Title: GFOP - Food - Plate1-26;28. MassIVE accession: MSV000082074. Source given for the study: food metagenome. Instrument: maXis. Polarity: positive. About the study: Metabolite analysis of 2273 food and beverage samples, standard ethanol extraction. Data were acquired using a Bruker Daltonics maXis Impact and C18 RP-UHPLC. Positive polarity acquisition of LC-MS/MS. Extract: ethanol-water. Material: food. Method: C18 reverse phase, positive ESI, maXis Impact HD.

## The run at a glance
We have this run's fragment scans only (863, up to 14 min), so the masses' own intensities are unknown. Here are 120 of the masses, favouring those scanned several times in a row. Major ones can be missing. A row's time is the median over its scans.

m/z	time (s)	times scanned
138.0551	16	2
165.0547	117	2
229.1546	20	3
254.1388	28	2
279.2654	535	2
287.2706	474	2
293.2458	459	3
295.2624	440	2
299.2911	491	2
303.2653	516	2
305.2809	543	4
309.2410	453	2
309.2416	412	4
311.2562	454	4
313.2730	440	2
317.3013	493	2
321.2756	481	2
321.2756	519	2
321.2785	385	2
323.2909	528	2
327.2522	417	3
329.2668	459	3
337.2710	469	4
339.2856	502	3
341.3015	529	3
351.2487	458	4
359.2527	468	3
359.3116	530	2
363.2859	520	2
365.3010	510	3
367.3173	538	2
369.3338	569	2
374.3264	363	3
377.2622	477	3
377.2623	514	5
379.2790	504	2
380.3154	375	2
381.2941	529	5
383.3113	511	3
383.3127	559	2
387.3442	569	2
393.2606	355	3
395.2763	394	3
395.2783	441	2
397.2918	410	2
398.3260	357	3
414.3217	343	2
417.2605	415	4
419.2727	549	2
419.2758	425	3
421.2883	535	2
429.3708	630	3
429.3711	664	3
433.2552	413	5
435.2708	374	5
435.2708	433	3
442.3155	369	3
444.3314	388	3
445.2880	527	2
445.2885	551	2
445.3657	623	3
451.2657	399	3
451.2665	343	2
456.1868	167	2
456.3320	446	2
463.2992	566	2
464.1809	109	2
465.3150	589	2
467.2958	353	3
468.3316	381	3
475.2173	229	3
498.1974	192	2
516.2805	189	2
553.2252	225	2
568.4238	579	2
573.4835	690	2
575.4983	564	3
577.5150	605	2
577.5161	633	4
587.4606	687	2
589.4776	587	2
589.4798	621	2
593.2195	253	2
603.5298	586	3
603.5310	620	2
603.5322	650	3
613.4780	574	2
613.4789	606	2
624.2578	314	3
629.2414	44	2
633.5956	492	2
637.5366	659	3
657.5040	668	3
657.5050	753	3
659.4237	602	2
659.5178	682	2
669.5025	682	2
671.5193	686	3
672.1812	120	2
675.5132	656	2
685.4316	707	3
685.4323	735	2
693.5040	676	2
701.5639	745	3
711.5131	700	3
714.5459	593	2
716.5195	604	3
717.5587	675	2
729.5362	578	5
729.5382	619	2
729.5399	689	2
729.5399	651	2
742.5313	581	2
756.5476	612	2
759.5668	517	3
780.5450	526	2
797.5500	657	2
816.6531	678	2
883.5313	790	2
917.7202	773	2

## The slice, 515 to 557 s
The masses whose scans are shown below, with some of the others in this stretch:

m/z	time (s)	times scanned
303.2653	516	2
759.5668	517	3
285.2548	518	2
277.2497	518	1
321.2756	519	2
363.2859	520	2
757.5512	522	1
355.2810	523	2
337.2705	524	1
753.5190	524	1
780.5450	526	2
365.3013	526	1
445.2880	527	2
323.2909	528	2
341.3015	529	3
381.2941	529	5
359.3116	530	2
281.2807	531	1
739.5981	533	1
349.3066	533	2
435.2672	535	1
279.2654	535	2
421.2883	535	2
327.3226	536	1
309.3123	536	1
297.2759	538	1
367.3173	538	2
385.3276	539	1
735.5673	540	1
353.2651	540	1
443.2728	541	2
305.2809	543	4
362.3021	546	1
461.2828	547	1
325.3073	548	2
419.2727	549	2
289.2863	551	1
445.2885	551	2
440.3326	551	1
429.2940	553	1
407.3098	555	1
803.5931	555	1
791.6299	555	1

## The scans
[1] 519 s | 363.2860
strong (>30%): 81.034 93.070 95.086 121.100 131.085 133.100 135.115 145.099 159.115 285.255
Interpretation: Best ion formula, uncertain: C21H40NaO3+. This ion alone may not settle the call.
Peak formulas, by exact mass: 81.034 C5H5O+; 93.070 C7H9+; 95.086 C7H11+

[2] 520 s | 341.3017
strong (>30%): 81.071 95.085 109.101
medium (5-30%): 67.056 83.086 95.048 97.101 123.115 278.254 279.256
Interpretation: Best ion formula, uncertain: C21H41O3+. This spectrum alone may not be enough to confirm it.
Peak formulas, by exact mass: 81.071 C6H9+; 83.086 C6H11+; 95.048 C6H7O+; 95.085 C7H11+; 97.101 C7H13+; 109.101 C8H13+

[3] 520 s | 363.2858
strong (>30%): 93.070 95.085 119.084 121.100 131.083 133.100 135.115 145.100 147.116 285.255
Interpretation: Best ion formula, uncertain: C21H40NaO3+. This ion alone may not settle the call.
Peak formulas, by exact mass: 93.070 C7H9+; 95.085 C7H11+

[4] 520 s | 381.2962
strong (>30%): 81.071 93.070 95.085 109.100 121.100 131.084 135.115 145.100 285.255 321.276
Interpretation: Best ion formula, uncertain: C23H41O4+.
Chance of each structure for C23H40O4 [M+H]+: Persin, CCCCCC=CCC=CCCCCCCCC(=O)CC(O)COC(C)=O: 0.16; something else: 0.84
Peak formulas, by exact mass: 81.071 C6H9+; 93.070 C7H9+; 95.085 C7H11+; 109.100 C8H13+; 121.100 C9H13+; 145.100 C11H13+; 285.255 C21H33+; 321.276 C21H37O2+ (loss of C2H4O2)

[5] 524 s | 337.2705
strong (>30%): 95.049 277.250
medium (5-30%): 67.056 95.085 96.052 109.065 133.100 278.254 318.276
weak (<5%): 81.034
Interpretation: Neutral losses: C2H4O2 to 277.250. Low-mass fragments fit 67.056 C5H7+.

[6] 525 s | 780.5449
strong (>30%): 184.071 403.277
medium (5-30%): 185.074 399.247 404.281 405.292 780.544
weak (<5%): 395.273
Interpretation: Best ion formula, uncertain: C44H79NO8P+. This scan alone may not settle the call.

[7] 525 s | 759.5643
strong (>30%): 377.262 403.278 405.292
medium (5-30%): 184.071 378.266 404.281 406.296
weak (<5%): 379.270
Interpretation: Formula candidates: C41H80N2O8P+, score 0.13.

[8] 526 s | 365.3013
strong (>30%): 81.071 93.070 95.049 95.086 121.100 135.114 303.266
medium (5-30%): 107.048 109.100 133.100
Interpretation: Best ion formula, uncertain: C23H41O3+. This spectrum alone may not be enough to confirm it.
Peak formulas, by exact mass: 81.071 C6H9+; 93.070 C7H9+; 95.049 C6H7O+; 95.086 C7H11+; 107.048 C7H7O+; 109.100 C8H13+; 121.100 C9H13+; 133.100 C10H13+; 303.266 C21H35O+ (loss of C2H6O2)

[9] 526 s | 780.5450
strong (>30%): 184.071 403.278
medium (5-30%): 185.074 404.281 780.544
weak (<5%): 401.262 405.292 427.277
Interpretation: Best ion formula, uncertain: C44H79NO8P+. This scan alone may not settle the call.

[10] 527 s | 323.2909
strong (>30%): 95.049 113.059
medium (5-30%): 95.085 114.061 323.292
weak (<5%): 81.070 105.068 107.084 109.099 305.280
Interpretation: C21H39O2+; most likely C21H38O2 as [M+H]+. No structure assigned.
Chance of each structure for C21H38O2 [M+H]+: pentadecyl (2E,4E)-hexa-2,4-dienoate, CC=CC=CC(=O)OCCCCCCCCCCCCCCC: 0.18; something else: 0.82
Peak formulas, by exact mass: 81.070 C6H9+; 95.049 C6H7O+; 95.085 C7H11+; 107.084 C8H11+; 113.059 C6H9O2+; 323.292 C21H39O2+ (precursor)

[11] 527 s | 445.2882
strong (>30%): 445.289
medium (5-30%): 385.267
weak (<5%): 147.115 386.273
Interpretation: Ion formula C25H42NaO5+; adduct and structure open. This scan alone may not settle the call.

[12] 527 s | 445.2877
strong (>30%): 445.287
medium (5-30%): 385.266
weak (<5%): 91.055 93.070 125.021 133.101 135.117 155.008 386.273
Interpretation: C25H42NaO5+; most likely C25H42O5 as [M+Na]+. No structure assigned.

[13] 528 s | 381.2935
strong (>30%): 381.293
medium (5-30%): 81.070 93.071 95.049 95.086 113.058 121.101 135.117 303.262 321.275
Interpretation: Neutral losses: C2H4O2 to 321.275. Low-mass fragments fit 95.086 C7H11+, 93.071 C7H9+, 81.070 C6H9+. Formula candidates: C18H41N2O6+, score 0.10.

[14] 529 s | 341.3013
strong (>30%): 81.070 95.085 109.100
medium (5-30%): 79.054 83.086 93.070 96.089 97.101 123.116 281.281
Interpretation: Best ion formula, uncertain: C21H41O3+. This ion alone may not settle the call.
Peak formulas, by exact mass: 79.054 C6H7+; 81.070 C6H9+; 83.086 C6H11+; 93.070 C7H9+; 95.085 C7H11+; 97.101 C7H13+; 109.100 C8H13+; 123.116 C9H15+

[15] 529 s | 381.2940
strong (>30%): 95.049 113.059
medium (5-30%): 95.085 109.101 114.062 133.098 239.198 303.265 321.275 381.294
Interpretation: C21H42NaO4+; most likely C21H42O4 as [M+Na]+. No structure assigned. This ion alone may not settle the call.
Peak formulas, by exact mass: 95.049 C6H7O+; 95.085 C7H11+; 109.101 C8H13+; 239.198 C13H28NaO2+ (loss of C8H14O2); 303.265 C19H36NaO+ (loss of C2H6O3); 321.275 C19H38NaO2+ (loss of C2H4O2); 381.294 C21H42NaO4+ (precursor)

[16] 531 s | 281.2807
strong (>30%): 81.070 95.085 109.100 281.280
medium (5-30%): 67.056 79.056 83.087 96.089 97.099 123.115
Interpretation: C19H37O+; most likely C19H36O as [M+H]+. No structure assigned.
Peak formulas, by exact mass: 79.056 C6H7+; 81.070 C6H9+; 83.087 C6H11+ (loss of C13H26O); 95.085 C7H11+ (loss of C12H26O); 109.100 C8H13+ (loss of C11H24O); 123.115 C9H15+ (loss of C10H22O)

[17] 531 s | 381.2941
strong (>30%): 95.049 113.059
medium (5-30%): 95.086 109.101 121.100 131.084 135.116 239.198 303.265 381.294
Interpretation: C21H42NaO4+; most likely C21H42O4 as [M+Na]+. No structure assigned. This ion alone may not settle the call.
Peak formulas, by exact mass: 95.049 C6H7O+; 95.086 C7H11+; 109.101 C8H13+; 239.198 C13H28NaO2+ (loss of C8H14O2); 381.294 C21H42NaO4+ (precursor)

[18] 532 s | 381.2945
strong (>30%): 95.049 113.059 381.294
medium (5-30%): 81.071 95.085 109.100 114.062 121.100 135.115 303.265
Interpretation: Low-mass fragments fit 81.071 C6H9+.

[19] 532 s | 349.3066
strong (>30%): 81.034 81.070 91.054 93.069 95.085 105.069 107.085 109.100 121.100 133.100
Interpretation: A weak lead: FA 21:3 ethyl ester, C23H40O2, [M+H]+.
Peak formulas, by exact mass: 81.034 C5H5O+; 81.070 C6H9+; 91.054 C7H7+; 93.069 C7H9+; 95.085 C7H11+; 105.069 C8H9+; 107.085 C8H11+; 109.100 C8H13+; 121.100 C9H13+; 133.100 C10H13+

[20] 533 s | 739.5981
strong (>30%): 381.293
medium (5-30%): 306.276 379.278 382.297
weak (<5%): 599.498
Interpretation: Comes out with scan 15, and the two masses fit one molecule, C21H42O4, as [M+Na]+ there and [2M+Na]+ here. That would make the ion C42H84NaO8+.

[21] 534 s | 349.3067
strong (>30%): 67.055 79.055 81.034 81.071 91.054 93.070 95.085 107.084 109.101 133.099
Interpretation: A weak lead: FA 21:3 ethyl ester, C23H40O2, [M+H]+.
Peak formulas, by exact mass: 67.055 C5H7+; 79.055 C6H7+; 81.034 C5H5O+; 81.071 C6H9+; 91.054 C7H7+; 93.070 C7H9+; 95.085 C7H11+; 107.084 C8H11+; 109.101 C8H13+

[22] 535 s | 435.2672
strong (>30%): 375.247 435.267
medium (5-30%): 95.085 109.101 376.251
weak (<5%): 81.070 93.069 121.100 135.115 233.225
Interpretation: C23H40NaO6+; most likely C23H40O6 as [M+Na]+. No structure assigned. This scan alone may not settle the call.
Chance of each structure for C23H40O6 [M+Na]+: 2,4-diacetyloxyheptadec-16-enyl acetate, C=CCCCCCCCCCCCC(CC(COC(C)=O)OC(C)=O)OC(C)=O: 0.17; something else: 0.83
Peak formulas, by exact mass: 81.070 C6H9+; 93.069 C7H9+; 95.085 C7H11+; 109.101 C8H13+; 375.247 C21H36NaO4+ (loss of C2H4O2); 435.267 C23H40NaO6+ (precursor)

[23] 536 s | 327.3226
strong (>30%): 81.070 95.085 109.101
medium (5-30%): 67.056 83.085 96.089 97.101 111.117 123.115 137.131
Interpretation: C21H43O2+; most likely C21H42O2 as [M+H]+. No structure assigned.
Chance of each structure for C21H42O2 [M+H]+: henicos-12-ene-1,2-diol, CCCCCCCCC=CCCCCCCCCCC(O)CO: 0.07; 10-hydroxyhenicosan-2-one, CCCCCCCCCCCC(O)CCCCCCCC(C)=O: 0.03; something else: 0.90
Peak formulas, by exact mass: 81.070 C6H9+; 83.085 C6H11+; 95.085 C7H11+; 97.101 C7H13+; 109.101 C8H13+; 111.117 C8H15+

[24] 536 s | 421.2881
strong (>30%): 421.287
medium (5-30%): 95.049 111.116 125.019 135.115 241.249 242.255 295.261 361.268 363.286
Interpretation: Neutral losses: C2H4O2 to 361.268. Low-mass fragments fit 111.116 C8H15+.

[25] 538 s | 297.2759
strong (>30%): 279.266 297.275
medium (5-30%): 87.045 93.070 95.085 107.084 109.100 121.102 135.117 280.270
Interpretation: Neutral losses: H2O to 279.266. Formula candidates: C19H37O2+, score 0.89. If right, neutral C19H36O2, [M+H]+. Under C19H37O2+: assigned product ions: 279.266 C19H35O+, 135.117 C10H15+, 121.102 C9H13+, 109.100 C8H13+, 107.084 C8H11+, 95.085 C7H11+, 93.070 C7H9+, 87.045 C4H7O2+.

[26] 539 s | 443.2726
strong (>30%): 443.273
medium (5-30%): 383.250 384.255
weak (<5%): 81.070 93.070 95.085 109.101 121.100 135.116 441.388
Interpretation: C25H40NaO5+; most likely C25H40O5 as [M+Na]+. No structure assigned. This scan alone may not settle the call.
Peak formulas, by exact mass: 81.070 C6H9+; 93.070 C7H9+; 95.085 C7H11+; 109.101 C8H13+; 443.273 C25H40NaO5+ (precursor)

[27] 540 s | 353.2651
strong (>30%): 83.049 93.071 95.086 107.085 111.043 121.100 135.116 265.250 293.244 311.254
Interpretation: C21H37O4+; most likely C21H36O4 as [M+H]+. No structure assigned.
Peak formulas, by exact mass: 83.049 C5H7O+; 93.071 C7H9+; 95.086 C7H11+; 107.085 C8H11+; 111.043 C6H7O2+; 121.100 C9H13+; 135.116 C10H15+

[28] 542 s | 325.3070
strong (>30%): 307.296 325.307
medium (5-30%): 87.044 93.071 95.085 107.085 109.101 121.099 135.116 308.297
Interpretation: Neutral losses: H2O to 307.296. Low-mass fragments fit 93.071 C7H9+, 87.044 C4H7O2+.

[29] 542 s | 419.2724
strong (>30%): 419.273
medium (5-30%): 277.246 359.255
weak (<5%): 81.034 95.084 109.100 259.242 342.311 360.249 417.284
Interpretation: Neutral losses: C2H4O2 to 359.255.

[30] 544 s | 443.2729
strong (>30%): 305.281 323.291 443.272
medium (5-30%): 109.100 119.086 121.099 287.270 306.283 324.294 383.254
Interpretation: Best ion formula, uncertain: C25H40NaO5+. This scan alone may not settle the call.

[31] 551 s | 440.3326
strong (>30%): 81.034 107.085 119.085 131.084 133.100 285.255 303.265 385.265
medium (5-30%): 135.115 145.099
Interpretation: C25H46NO5+; most likely C25H42O5 as [M+NH4]+. No structure assigned. This ion alone may not settle the call.
Peak formulas, by exact mass: 81.034 C5H5O+; 107.085 C8H11+; 119.085 C9H11+; 131.084 C10H11+; 133.100 C10H13+

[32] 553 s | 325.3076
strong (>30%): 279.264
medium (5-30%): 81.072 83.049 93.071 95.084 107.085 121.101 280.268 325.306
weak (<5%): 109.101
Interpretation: Neutral losses: C2H6O to 279.264. Low-mass fragments fit 93.071 C7H9+.

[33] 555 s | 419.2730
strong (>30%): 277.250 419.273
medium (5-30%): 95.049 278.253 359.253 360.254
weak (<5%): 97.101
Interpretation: Neutral losses: C2H4O2 to 359.253. Formula candidates: C20H39N2O7+, score 0.24.

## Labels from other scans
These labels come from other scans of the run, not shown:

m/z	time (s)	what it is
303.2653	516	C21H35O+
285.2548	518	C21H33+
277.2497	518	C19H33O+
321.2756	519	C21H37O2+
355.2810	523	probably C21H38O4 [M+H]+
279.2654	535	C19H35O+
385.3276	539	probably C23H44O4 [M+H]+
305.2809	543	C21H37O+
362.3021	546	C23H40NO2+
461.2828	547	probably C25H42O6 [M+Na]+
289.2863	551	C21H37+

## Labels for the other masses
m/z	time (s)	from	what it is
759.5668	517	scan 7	unassigned
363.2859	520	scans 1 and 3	tentatively C21H40NaO3+
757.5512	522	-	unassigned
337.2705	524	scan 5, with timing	probably [M+H-H2O]+ of the molecule that gives 355.2810 (C21H38O4)
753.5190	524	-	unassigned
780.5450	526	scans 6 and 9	tentatively C44H79NO8P+
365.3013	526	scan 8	tentatively C23H41O3+
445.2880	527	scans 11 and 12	probably C25H42O5 [M+Na]+
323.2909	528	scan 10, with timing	probably [M+H-2H2O]+ of the molecule that gives 381.2941 (C21H42O4)
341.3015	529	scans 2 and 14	tentatively C21H41O3+
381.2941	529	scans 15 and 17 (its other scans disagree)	probably C21H42O4 [M+Na]+
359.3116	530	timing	probably [M+H]+ of the molecule that gives 381.2941 (C21H42O4)
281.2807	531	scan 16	probably C19H36O [M+H]+
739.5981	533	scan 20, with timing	probably [2M+Na]+ of the molecule that gives 381.2941 (C21H42O4)
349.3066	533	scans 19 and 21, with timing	tentatively FA 21:3 ethyl ester, C23H40O2 [M+H]+, though it may just be [M+Na]+ of the molecule that gives 327.3226 (C21H42O2)
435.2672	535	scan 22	probably C23H40O6 [M+Na]+
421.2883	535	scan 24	unassigned
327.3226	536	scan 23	probably C21H42O2 [M+H]+
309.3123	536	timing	probably [M+H-H2O]+ of the molecule that gives 327.3226 (C21H42O2)
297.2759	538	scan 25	unassigned
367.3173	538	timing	probably [M+H-H2O]+ of the molecule that gives 385.3276 (C23H44O4)
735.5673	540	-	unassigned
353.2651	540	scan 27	probably C21H36O4 [M+H]+
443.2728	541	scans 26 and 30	probably C25H40O5 [M+Na]+
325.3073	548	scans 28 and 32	unassigned
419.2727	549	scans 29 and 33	unassigned
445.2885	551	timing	probably [M+Na]+ of the molecule that gives 440.3326 (C25H42O5)
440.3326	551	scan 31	probably C25H42O5 [M+NH4]+
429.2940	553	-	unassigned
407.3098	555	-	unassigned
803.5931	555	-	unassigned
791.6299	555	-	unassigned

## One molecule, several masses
- At 523 s, 2 masses probably come from one molecule, C21H38O4: 355.2810 [M+H]+ and 337.2705 [M+H-H2O]+.
- At 529 s, 4 masses probably come from one molecule, C21H42O4: 381.2941 [M+Na]+, 359.3116 [M+H]+, 323.2909 [M+H-2H2O]+ and 739.5981 [2M+Na]+.
- At 536 s, 2 masses probably come from one molecule, C21H42O2: 327.3226 [M+H]+ and 309.3123 [M+H-H2O]+.
- At 539 s, 2 masses probably come from one molecule, C23H44O4: 385.3276 [M+H]+ and 367.3173 [M+H-H2O]+.
- At 551 s, 2 masses probably come from one molecule, C25H42O5: 440.3326 [M+NH4]+ and 445.2885 [M+Na]+.